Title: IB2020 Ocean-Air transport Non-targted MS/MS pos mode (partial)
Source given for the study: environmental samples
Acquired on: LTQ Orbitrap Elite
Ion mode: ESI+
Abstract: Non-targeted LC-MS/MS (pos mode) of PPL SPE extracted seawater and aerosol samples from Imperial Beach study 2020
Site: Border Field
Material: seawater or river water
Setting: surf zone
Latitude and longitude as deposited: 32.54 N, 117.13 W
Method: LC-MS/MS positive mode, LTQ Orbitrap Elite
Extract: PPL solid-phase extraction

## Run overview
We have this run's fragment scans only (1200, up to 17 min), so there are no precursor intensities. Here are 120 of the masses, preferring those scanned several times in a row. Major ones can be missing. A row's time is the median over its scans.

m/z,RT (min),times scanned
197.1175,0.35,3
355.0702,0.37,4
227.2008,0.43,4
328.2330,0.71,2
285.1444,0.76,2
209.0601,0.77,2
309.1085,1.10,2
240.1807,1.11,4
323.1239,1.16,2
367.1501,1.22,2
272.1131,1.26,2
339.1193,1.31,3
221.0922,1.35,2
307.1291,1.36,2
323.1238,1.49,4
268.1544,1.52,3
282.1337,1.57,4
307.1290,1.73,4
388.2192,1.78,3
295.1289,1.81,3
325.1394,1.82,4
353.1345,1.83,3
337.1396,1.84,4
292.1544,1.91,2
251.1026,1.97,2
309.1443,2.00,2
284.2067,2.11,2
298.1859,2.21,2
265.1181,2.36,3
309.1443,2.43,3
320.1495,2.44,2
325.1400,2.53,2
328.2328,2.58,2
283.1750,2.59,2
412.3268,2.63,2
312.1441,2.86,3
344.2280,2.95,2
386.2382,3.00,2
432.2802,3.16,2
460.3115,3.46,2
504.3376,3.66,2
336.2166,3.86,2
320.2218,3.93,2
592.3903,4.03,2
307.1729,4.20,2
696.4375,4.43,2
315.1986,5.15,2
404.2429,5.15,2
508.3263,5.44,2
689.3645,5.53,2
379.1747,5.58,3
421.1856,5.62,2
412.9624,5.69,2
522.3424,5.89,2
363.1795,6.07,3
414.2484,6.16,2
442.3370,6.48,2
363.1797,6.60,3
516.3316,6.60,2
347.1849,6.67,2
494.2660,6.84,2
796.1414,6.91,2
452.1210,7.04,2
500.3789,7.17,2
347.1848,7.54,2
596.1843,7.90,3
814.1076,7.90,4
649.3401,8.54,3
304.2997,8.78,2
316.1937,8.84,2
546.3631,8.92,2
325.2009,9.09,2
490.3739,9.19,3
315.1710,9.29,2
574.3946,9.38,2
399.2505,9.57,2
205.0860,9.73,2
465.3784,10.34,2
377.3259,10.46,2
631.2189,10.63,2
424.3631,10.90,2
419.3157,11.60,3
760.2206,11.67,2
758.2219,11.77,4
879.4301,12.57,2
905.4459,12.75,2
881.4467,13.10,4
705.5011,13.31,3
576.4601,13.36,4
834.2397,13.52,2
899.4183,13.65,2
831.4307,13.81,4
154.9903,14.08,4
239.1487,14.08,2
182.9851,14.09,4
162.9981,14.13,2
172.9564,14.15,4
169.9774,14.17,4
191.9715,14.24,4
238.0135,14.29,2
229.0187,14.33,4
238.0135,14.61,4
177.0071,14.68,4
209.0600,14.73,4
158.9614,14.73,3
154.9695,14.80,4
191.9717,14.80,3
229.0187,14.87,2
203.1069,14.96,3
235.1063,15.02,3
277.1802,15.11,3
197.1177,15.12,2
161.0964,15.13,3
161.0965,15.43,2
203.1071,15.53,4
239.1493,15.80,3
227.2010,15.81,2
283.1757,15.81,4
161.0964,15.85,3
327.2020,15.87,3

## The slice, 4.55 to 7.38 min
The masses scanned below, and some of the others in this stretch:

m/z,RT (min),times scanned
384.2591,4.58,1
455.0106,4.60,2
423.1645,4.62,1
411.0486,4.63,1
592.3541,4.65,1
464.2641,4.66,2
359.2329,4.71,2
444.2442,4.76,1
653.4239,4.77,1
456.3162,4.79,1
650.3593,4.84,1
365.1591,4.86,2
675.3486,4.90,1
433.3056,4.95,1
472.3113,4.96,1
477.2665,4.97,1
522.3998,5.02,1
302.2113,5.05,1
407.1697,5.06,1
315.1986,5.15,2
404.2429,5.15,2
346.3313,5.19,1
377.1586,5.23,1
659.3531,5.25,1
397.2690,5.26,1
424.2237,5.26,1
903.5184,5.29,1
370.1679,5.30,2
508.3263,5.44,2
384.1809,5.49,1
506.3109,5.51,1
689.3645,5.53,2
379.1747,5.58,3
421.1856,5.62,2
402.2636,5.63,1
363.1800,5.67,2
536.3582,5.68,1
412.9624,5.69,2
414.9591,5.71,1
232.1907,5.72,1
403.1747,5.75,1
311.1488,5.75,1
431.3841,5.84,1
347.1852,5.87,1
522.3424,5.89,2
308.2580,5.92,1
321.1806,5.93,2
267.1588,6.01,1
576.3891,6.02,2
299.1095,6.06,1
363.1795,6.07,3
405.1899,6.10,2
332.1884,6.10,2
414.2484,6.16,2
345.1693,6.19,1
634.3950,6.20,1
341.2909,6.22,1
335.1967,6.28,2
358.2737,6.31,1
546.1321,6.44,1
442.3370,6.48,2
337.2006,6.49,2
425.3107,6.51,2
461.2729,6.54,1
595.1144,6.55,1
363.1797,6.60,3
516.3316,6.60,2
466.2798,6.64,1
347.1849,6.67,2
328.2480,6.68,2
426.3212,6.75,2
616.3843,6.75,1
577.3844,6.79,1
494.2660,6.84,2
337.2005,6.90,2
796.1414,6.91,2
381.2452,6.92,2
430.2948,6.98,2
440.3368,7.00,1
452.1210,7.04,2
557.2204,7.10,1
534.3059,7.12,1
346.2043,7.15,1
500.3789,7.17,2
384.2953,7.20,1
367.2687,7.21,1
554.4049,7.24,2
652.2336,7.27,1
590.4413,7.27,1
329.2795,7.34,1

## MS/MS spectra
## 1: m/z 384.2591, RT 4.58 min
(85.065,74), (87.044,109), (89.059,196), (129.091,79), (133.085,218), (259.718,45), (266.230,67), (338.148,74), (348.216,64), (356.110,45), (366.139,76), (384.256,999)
[M+NH4]+ of C17H34O8; best candidate, uncertain: C=CCOCCOCCOCCOCCOCCOCCOCCO. (p = 0.59). Likely class: Organooxygen compounds.
Annotated peaks: 384.256: C17H38NO8+ precursor; 133.085: C6H13O3+; 129.091: C7H13O2+; 89.059: C4H9O2+; 87.044: C4H7O2+; 85.065: C5H9O+
Structure candidates for C17H34O8 [M+NH4]+, most likely first: C=CCOCCOCCOCCOCCOCCOCCOCCO (59%); C=C(C)OCCOCCOCCOCCOCCOCCOCCO (7%); other (34%)

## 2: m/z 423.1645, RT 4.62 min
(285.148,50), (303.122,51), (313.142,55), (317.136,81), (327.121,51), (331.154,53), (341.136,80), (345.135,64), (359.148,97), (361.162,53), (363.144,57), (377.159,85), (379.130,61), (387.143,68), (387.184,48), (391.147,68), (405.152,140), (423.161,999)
Likely formula C21H26O9 ([M+H]+, ion C21H27O9+). (p = 0.88).
Annotated peaks: 423.161: C21H27O9+ precursor; 405.152: C21H25O8+ loss of H2O; 387.143: C21H23O7+ loss of 2 H2O; 377.159: C20H25O7+ loss of CH2O2; 361.162: C20H25O6+ loss of CH2O3; 359.148: C20H23O6+ loss of CH2O2 + H2O; 341.136: C20H21O5+; 331.154: C19H23O5+ loss of C2H4O4; 327.121: C19H19O5+; 313.142: C19H21O4+; 303.122: C17H19O5+; 285.148: C18H21O3+
Structure candidates for C21H26O9 [M+H]+, most likely first: COC1C(=O)OC2OC34C(=O)OC5CC(C(C)(C)C)C21C53CC1OC(=O)C(C)C14O (13%); CC1C(=O)OC2C(O)C34C5CC(C(C)(C)C)C36C(OC(=O)C6C)OC4(C(=O)O5)C12O (6%); other (81%)

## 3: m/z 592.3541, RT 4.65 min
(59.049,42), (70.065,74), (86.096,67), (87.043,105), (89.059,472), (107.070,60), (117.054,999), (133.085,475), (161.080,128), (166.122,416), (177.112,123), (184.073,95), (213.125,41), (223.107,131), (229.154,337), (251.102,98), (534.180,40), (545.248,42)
Ion formula C25H54NO14+; adduct and structure open. (p = 0.99). Likely class: Carboxylic acids and derivatives.
Annotated peaks: 177.112: C8H17O4+; 166.122: C10H16NO+; 161.080: C7H13O4+; 133.085: C6H13O3+; 117.054: C5H9O3+; 107.070: C4H11O3+; 89.059: C4H9O2+; 87.043: C4H7O2+; 59.049: C3H7O+

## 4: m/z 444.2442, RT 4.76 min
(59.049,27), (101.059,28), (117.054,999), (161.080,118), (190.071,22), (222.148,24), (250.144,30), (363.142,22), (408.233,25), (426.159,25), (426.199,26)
Likely formula C18H34O11 ([M+NH4]+, ion C18H38NO11+). (p = 0.95). Likely class: Carboxylic acids and derivatives.
Annotated peaks: 161.080: C7H13O4+; 117.054: C5H9O3+
Structure candidates for C18H34O11 [M+NH4]+, most likely first: COC(=O)COCCOCCOCCOCCOCCOCCOCC(=O)OC (46%); O=C(O)CCOCCOCCOCCOCCOCCOCCOCCC(=O)O (5%); other (49%)

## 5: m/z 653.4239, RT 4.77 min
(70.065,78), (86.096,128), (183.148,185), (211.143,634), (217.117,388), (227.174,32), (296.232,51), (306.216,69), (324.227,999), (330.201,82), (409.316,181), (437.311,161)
By mass alone: 86.096 C5H12N+, 70.065 C4H8N+. No confident formula. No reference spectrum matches.

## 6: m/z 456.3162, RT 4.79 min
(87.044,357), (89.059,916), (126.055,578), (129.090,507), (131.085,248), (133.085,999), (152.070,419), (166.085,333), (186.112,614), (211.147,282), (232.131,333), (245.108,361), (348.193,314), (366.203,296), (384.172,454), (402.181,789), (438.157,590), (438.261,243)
By mass alone: 152.070 C8H10NO2+, 133.085 C6H13O3+, 131.085 C10H11+, 129.090 C7H13O2+, 126.055 C6H8NO2+, 89.059 C4H9O2+, 87.044 C4H7O2+. Often a marker: 133.085 (polyethylene glycol unit), 89.059 (polyethylene glycol unit); isomers are possible. No confident formula. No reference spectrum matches.

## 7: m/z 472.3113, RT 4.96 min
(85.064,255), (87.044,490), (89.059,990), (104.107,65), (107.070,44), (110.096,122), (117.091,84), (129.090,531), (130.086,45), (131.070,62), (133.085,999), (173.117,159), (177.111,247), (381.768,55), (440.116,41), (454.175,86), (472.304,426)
[M+NH4]+ of C21H42O10; best candidate, uncertain: C=CCOCCOCCOCCOCCOCCOCCOCCOCCOCCO. (p = 0.61). Likely class: Organooxygen compounds.
Annotated peaks: 472.304: C21H46NO10+ precursor; 177.111: C8H17O4+; 173.117: C9H17O3+; 133.085: C6H13O3+; 131.070: C6H11O3+; 129.090: C7H13O2+; 117.091: C6H13O2+; 107.070: C4H11O3+; 89.059: C4H9O2+; 87.044: C4H7O2+; 85.064: C5H9O+
Structure candidates for C21H42O10 [M+NH4]+, most likely first: C=CCOCCOCCOCCOCCOCCOCCOCCOCCOCCO (61%); other (39%)

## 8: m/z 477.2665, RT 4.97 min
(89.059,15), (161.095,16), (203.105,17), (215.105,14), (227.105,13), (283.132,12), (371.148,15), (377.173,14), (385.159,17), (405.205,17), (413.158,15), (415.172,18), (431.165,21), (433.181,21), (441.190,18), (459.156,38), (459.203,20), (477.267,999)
Appears at about the same time as scan 7, and together they fit one molecule, C21H42O10, as [M+NH4]+ there and [M+Na]+ here. So this ion is probably C21H42NaO10+.

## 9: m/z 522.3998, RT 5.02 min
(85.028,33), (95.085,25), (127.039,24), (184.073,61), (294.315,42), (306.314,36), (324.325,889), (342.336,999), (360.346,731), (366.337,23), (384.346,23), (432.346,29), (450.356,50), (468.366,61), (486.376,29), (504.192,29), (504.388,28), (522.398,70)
Ion formula C27H56NO8+; adduct and structure open. (p = 0.98).
Annotated peaks: 522.398: C27H56NO8+ precursor; 468.366: C27H50NO5+ loss of 3 H2O; 450.356: C27H48NO4+; 360.346: C21H46NO3+; 342.336: C21H44NO2+; 324.325: C21H42NO+; 294.315: C20H40N+

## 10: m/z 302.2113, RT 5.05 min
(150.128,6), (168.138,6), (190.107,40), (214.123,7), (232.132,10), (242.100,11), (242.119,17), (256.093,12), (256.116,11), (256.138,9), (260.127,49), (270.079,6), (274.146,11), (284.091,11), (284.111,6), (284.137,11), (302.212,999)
By mass alone: 168.138 C10H18NO+, 150.128 C10H16N+. No confident formula. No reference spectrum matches.

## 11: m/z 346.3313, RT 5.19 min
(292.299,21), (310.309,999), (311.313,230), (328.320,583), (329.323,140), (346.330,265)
Likely formula C20H43NO3 ([M+H]+, ion C20H44NO3+). (p = 0.99).
Annotated peaks: 346.330: C20H44NO3+ precursor; 328.320: C20H42NO2+ loss of H2O; 310.309: C20H40NO+ loss of 2 H2O

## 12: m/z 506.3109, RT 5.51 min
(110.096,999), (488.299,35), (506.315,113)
Ion formula probably C28H44NO7+. (p = 0.53).
Annotated peaks: 506.315: C28H44NO7+ precursor; 110.096: C7H12N+
Structure candidates for C28H43NO7 [M+H]+, most likely first: CC(=O)OC(C)C=CC(=O)NC1CC(C)C(CC=C(C)C=CC2OC(C)(C)CC3(CO3)C2O)OC1C (13%); other (87%)

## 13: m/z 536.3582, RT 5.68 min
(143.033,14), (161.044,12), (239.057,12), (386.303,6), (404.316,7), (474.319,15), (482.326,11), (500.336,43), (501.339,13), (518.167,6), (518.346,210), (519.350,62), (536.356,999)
Ion formula probably C30H50NO7+. (p = 0.83).
Annotated peaks: 536.356: C30H50NO7+ precursor; 518.346: C30H48NO6+ loss of H2O; 500.336: C30H46NO5+ loss of 2 H2O; 482.326: C30H44NO4+ loss of 3 H2O; 474.319: C28H44NO5+ loss of C2H6O2; 161.044: C6H9O5+; 143.033: C6H7O4+

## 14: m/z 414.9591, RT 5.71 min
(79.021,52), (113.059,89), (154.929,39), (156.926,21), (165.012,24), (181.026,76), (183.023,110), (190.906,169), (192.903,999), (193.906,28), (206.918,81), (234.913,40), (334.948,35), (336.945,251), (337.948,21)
Reads as inorganic or metal-containing ion. (p = 0.80)

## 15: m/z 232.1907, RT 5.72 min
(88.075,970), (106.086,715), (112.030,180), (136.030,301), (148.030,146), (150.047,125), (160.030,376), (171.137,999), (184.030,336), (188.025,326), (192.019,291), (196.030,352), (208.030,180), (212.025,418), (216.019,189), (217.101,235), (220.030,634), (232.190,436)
Likely formula C12H25NO3 ([M+H]+, ion C12H26NO3+).

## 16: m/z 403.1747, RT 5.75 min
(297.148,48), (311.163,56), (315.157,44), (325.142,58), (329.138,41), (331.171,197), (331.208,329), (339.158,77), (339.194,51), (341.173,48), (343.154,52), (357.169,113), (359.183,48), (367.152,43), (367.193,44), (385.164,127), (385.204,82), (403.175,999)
Ion formula probably C22H27O7+. This ion alone may not settle the call. (p = 0.84).
Annotated peaks: 403.175: C22H27O7+ precursor; 385.164: C22H25O6+ loss of H2O; 367.152: C22H23O5+ loss of 2 H2O; 359.183: C21H27O5+ loss of CO2; 357.169: C21H25O5+ loss of CH2O2; 343.154: C20H23O5+ loss of C2H4O2; 341.173: C21H25O4+ loss of CH2O3; 339.158: C21H23O4+ loss of CH2O2 + H2O; 329.138: C19H21O5+ loss of C3H6O2; 325.142: C20H21O4+ loss of C2H6O3; 315.157: C19H23O4+ loss of C3H4O3; 311.163: C20H23O3+ loss of C2H4O4; 297.148: C19H21O3+

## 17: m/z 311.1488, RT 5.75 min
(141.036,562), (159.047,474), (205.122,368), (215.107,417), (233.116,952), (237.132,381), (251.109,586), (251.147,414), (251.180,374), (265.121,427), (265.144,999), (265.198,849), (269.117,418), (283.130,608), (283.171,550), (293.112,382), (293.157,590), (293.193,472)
Ion formula probably C16H23O6+.

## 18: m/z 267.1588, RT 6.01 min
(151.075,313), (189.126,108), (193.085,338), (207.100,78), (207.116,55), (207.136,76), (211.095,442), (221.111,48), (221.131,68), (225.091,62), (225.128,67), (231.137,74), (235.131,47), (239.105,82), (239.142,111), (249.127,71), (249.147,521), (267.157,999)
Likely formula C15H22O4 ([M+H]+, ion C15H23O4+). (p = 0.73).
Annotated peaks: 267.157: C15H23O4+ precursor; 249.147: C15H21O3+ loss of H2O; 235.131: C14H19O3+ loss of CH4O; 231.137: C15H19O2+ loss of 2 H2O; 211.095: C11H15O4+ loss of C4H8; 207.100: C12H15O3+ loss of C3H8O; 193.085: C11H13O3+ loss of C4H10O; 189.126: C13H17O+ loss of C2H6O3; 151.075: C9H11O2+

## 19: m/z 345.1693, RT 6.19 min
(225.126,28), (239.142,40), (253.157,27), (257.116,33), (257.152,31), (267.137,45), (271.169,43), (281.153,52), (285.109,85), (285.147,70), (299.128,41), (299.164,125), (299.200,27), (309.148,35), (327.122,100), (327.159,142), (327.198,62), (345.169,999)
Ion formula C20H25O5+; adduct and structure open. (p = 1.00).
Annotated peaks: 345.169: C20H25O5+ precursor; 309.148: C20H21O3+ loss of 2 H2O; 299.164: C19H23O3+ loss of CH2O2; 285.147: C18H21O3+ loss of C2H4O2; 281.153: C19H21O2+ loss of CH2O2 + H2O; 271.169: C18H23O2+ loss of C2H2O3; 267.137: C18H19O2+ loss of C2H6O3; 257.152: C17H21O2+ loss of C3H4O3; 257.116: C16H17O3+ loss of C4H8O2; 239.142: C17H19O+; 225.126: C16H17O+

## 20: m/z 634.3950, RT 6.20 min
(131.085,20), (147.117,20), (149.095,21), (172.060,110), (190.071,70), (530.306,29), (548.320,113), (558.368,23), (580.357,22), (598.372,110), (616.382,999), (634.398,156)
Ion formula probably C35H56NO9+. (p = 0.84).
Annotated peaks: 634.398: C35H56NO9+ precursor; 616.382: C35H54NO8+ loss of H2O; 598.372: C35H52NO7+ loss of 2 H2O; 548.320: C30H46NO8+ loss of C5H10O; 190.071: C7H12NO5+; 172.060: C7H10NO4+

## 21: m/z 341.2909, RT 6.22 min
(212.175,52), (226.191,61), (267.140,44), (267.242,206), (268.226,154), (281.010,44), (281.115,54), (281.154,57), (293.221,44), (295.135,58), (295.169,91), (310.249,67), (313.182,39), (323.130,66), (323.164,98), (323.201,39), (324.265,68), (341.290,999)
Ion formula C18H37N4O2+; adduct and structure open. A better scan would help confirm this.

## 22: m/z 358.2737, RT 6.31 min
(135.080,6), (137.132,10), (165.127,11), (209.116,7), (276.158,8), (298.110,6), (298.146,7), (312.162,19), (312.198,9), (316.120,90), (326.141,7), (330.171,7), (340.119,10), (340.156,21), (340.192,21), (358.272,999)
By mass alone: 165.127 C11H17O+, 137.132 C10H17+, 135.080 C9H11O+. No confident formula. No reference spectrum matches.

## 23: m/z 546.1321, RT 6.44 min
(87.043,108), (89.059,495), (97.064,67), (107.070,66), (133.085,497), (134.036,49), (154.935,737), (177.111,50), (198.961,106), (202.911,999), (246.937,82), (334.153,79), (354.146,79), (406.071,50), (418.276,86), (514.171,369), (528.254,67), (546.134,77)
By mass alone: 133.085 C6H13O3+, 107.070 C4H11O3+, 97.064 C6H9O+, 89.059 C4H9O2+, 87.043 C4H7O2+. Often a marker: 133.085 (polyethylene glycol unit), 89.059 (polyethylene glycol unit); isomers are possible. No confident formula. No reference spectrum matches.

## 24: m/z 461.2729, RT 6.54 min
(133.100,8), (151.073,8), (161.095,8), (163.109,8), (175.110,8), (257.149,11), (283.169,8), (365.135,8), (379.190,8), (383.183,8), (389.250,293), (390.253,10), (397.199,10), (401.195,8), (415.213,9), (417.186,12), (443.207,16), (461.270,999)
Likely formula C21H42O9 ([M+Na]+, ion C21H42NaO9+). A better scan would help confirm this. (p = 0.92).
Annotated peaks: 461.270: C21H42NaO9+ precursor; 389.250: C18H38NaO7+ loss of C3H4O2
Structure candidates for C21H42O9 [M+Na]+, most likely first: CCCCCCOCCOCCOCCOCCOCCOCCOCCC(=O)O (42%); CC(O)COC(C)COC(C)COC(C)COC(C)COC(C)COCCC(=O)O (6%); other (52%)

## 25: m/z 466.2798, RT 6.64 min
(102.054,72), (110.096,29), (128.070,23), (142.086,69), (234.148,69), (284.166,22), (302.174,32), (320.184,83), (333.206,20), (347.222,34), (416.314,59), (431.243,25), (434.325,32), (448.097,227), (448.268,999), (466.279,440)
Ion formula probably C25H40NO7+. (p = 0.70).
Annotated peaks: 466.279: C25H40NO7+ precursor; 448.268: C25H38NO6+ loss of H2O; 320.184: C18H26NO4+; 234.148: C14H20NO2+; 142.086: C7H12NO2+; 102.054: C4H8NO2+

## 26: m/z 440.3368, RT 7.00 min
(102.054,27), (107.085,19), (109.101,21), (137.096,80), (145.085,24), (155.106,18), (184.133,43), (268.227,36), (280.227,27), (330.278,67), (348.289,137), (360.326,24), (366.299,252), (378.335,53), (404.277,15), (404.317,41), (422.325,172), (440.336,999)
Ion formula C25H46NO5+; adduct and structure open. (p = 0.97).
Annotated peaks: 440.336: C25H46NO5+ precursor; 422.325: C25H44NO4+ loss of H2O; 378.335: C24H44NO2+ loss of CH2O3; 366.299: C22H40NO3+ loss of C3H6O2; 360.326: C24H42NO+ loss of CH4O4; 348.289: C22H38NO2+ loss of C3H8O3; 330.278: C22H36NO+; 268.227: C16H30NO2+; 184.133: C10H18NO2+; 155.106: C9H15O2+; 145.085: C7H13O3+; 137.096: C9H13O+; 109.101: C8H13+; 107.085: C8H11+; 102.054: C4H8NO2+

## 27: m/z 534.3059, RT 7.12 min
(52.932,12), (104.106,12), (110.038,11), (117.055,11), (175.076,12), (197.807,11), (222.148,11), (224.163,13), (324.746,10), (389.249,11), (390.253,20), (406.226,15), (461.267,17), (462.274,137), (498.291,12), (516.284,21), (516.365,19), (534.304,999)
By mass alone: 104.106 C5H14NO+. No confident formula. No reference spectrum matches.

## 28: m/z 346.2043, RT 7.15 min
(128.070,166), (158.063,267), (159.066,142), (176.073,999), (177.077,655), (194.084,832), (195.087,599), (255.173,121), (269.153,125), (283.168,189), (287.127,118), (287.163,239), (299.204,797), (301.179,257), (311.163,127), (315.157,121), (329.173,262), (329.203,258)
Ion formula probably C17H32NO4S+. A better scan would help confirm this.

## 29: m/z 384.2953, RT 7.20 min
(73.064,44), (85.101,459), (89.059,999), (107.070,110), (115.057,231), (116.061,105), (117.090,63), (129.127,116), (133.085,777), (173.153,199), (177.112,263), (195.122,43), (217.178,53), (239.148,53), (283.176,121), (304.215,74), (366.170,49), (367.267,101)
Likely formula C18H38O7 ([M+NH4]+, ion C18H42NO7+). (p = 0.95). Likely class: Organooxygen compounds.
Annotated peaks: 367.267: C18H39O7+ loss of NH3; 239.148: C10H23O6+; 195.122: C8H19O5+; 177.112: C8H17O4+; 173.153: C10H21O2+; 133.085: C6H13O3+; 129.127: C8H17O+; 117.090: C6H13O2+; 107.070: C4H11O3+; 89.059: C4H9O2+; 85.101: C6H13+; 73.064: C4H9O+
Structure candidates for C18H38O7 [M+NH4]+, most likely first: CCCCCCOCCOCCOCCOCCOCCOCCO (16%); CCC(C)CCOCCOCCOCCOCCOCCOCCO (10%); CC(C)CCCOCCOCCOCCOCCOCCOCCO (in silico) (4%); other (70%)

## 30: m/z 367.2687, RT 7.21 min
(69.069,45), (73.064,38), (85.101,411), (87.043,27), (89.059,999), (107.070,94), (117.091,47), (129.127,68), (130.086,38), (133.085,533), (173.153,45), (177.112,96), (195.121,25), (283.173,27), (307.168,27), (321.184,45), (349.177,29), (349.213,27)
Comes out with scan 29, and together they fit one molecule, C18H38O7, as [M+NH4]+ there and [M+H]+ here. The ion is then C18H39O7+.
Annotated peaks: 177.112: C8H17O4+; 173.153: C10H21O2+; 133.085: C6H13O3+; 129.127: C8H17O+; 117.091: C6H13O2+; 107.070: C4H11O3+; 89.059: C4H9O2+; 85.101: C6H13+; 69.069: C5H9+
Structure candidates for C18H38O7 [M+H]+, most likely first: CCC(C)CCOCCOCCOCCOCCOCCOCCO (9%); CCCCCCOCCOCCOCCOCCOCCOCCO (8%); other (83%)

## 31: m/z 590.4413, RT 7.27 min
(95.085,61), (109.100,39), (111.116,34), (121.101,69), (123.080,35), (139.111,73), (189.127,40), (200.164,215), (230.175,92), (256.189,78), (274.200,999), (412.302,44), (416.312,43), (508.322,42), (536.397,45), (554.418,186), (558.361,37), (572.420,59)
Ion formula probably C35H60NO6+. (p = 0.84).
Annotated peaks: 554.418: C35H56NO4+ loss of 2 H2O; 274.200: C14H28NO4+; 256.189: C14H26NO3+; 230.175: C12H24NO3+; 200.164: C11H22NO2+; 139.111: C9H15O+; 121.101: C9H13+; 95.085: C7H11+

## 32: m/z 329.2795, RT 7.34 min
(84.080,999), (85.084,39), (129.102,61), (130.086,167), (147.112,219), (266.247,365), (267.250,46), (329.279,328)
Neutral formula C18H36N2O3 ([M+H]+); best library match Lauroyl Lysine, SMILES CCCCCCCCCCCC(=O)NCCCCC(N)C(=O)O. The spectrum does not place double bonds or branches. (Carboxylic acids and derivatives).
Annotated peaks: 329.279: C18H37N2O3+ precursor; 266.247: C17H32NO+ loss of CH5NO2; 147.112: C6H15N2O2+; 130.086: C6H12NO2+; 129.102: C6H13N2O+; 84.080: C5H10N+

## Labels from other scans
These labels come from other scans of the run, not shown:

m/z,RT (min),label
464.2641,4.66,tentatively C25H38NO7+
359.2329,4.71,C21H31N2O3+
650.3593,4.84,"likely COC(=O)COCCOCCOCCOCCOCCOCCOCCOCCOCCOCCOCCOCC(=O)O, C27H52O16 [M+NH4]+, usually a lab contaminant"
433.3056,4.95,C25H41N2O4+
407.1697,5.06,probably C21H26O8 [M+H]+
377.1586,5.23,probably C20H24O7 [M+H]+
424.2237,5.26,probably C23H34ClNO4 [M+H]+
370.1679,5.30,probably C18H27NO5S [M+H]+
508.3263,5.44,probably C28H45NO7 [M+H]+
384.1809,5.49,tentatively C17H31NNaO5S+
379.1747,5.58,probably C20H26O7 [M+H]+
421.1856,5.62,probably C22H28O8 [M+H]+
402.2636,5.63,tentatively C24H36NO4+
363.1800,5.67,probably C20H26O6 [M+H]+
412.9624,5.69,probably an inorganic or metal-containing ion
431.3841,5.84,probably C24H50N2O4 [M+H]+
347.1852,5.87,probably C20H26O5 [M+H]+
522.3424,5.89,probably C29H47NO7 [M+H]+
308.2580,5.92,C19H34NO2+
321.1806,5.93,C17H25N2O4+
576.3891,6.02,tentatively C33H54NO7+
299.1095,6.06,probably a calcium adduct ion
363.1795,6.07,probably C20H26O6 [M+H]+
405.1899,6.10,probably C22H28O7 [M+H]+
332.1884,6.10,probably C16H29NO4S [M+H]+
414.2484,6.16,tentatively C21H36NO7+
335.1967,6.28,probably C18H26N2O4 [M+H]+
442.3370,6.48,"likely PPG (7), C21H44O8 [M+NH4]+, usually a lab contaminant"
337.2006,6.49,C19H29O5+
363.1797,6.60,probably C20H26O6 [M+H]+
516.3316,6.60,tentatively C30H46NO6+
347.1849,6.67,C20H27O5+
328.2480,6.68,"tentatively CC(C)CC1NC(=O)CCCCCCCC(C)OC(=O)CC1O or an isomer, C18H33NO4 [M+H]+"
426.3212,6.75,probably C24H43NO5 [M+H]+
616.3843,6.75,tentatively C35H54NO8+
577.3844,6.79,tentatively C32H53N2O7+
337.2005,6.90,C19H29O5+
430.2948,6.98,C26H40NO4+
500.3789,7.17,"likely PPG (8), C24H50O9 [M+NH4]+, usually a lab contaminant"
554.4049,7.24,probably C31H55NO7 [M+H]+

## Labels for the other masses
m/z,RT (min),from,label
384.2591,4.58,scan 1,"tentatively C=CCOCCOCCOCCOCCOCCOCCOCCO, C17H34O8 [M+NH4]+, usually a lab contaminant"
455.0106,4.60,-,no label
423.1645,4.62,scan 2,probably C21H26O9 [M+H]+
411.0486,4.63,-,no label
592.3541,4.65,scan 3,C25H54NO14+
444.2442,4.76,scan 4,probably C18H34O11 [M+NH4]+
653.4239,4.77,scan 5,no label
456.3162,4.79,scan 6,no label
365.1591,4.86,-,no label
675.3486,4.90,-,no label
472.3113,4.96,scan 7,"tentatively C=CCOCCOCCOCCOCCOCCOCCOCCOCCOCCO, C21H42O10 [M+NH4]+, usually a lab contaminant"
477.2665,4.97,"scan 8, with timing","probably [M+Na]+ of the molecule that gives 472.3113 (tentatively C=CCOCCOCCOCCOCCOCCOCCOCCOCCOCCO), usually a lab contaminant"
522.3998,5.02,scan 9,C27H56NO8+
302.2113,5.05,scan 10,no label
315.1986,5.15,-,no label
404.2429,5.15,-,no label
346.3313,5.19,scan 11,probably C20H43NO3 [M+H]+
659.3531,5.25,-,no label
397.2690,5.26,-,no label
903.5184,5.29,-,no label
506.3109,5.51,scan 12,tentatively C28H44NO7+
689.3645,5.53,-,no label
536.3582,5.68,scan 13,tentatively C30H50NO7+
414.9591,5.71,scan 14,probably an inorganic or metal-containing ion
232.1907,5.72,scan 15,probably C12H25NO3 [M+H]+
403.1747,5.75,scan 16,tentatively C22H27O7+
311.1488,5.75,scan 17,tentatively C16H23O6+
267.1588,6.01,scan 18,probably C15H22O4 [M+H]+
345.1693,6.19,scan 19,C20H25O5+
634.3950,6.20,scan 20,tentatively C35H56NO9+
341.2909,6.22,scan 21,probably C18H37N4O2+
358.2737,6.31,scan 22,no label
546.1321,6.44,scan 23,no label
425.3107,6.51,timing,"probably [M+H]+ of the molecule that gives 442.3370 (likely PPG (7)), usually a lab contaminant"
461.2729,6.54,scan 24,probably C21H42O9 [M+Na]+
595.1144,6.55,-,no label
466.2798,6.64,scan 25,tentatively C25H40NO7+
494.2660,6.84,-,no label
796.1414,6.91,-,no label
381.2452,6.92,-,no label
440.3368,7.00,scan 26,C25H46NO5+
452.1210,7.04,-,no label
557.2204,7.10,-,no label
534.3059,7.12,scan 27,no label
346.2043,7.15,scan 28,tentatively C17H32NO4S+
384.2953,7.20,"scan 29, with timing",probably [M+NH4]+ of the molecule that gives 367.2687 (C18H38O7)
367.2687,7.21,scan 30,probably C18H38O7 [M+H]+
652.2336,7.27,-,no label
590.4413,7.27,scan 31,tentatively C35H60NO6+
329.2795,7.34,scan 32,"putatively Lauroyl Lysine or an isomer, C18H36N2O3 [M+H]+"

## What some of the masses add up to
- At 4.96 min, 2 masses probably come from one molecule, tentatively C=CCOCCOCCOCCOCCOCCOCCOCCOCCOCCO (C21H42O10), usually a lab contaminant: 472.3113 [M+NH4]+ and 477.2665 [M+Na]+.
- At 6.48 min, 2 masses probably come from one molecule, likely PPG (7) (C21H44O8), usually a lab contaminant: 442.3370 [M+NH4]+ and 425.3107 [M+H]+.
- At 7.21 min, 2 masses probably come from one molecule, C18H38O7: 367.2687 [M+H]+ and 384.2953 [M+NH4]+.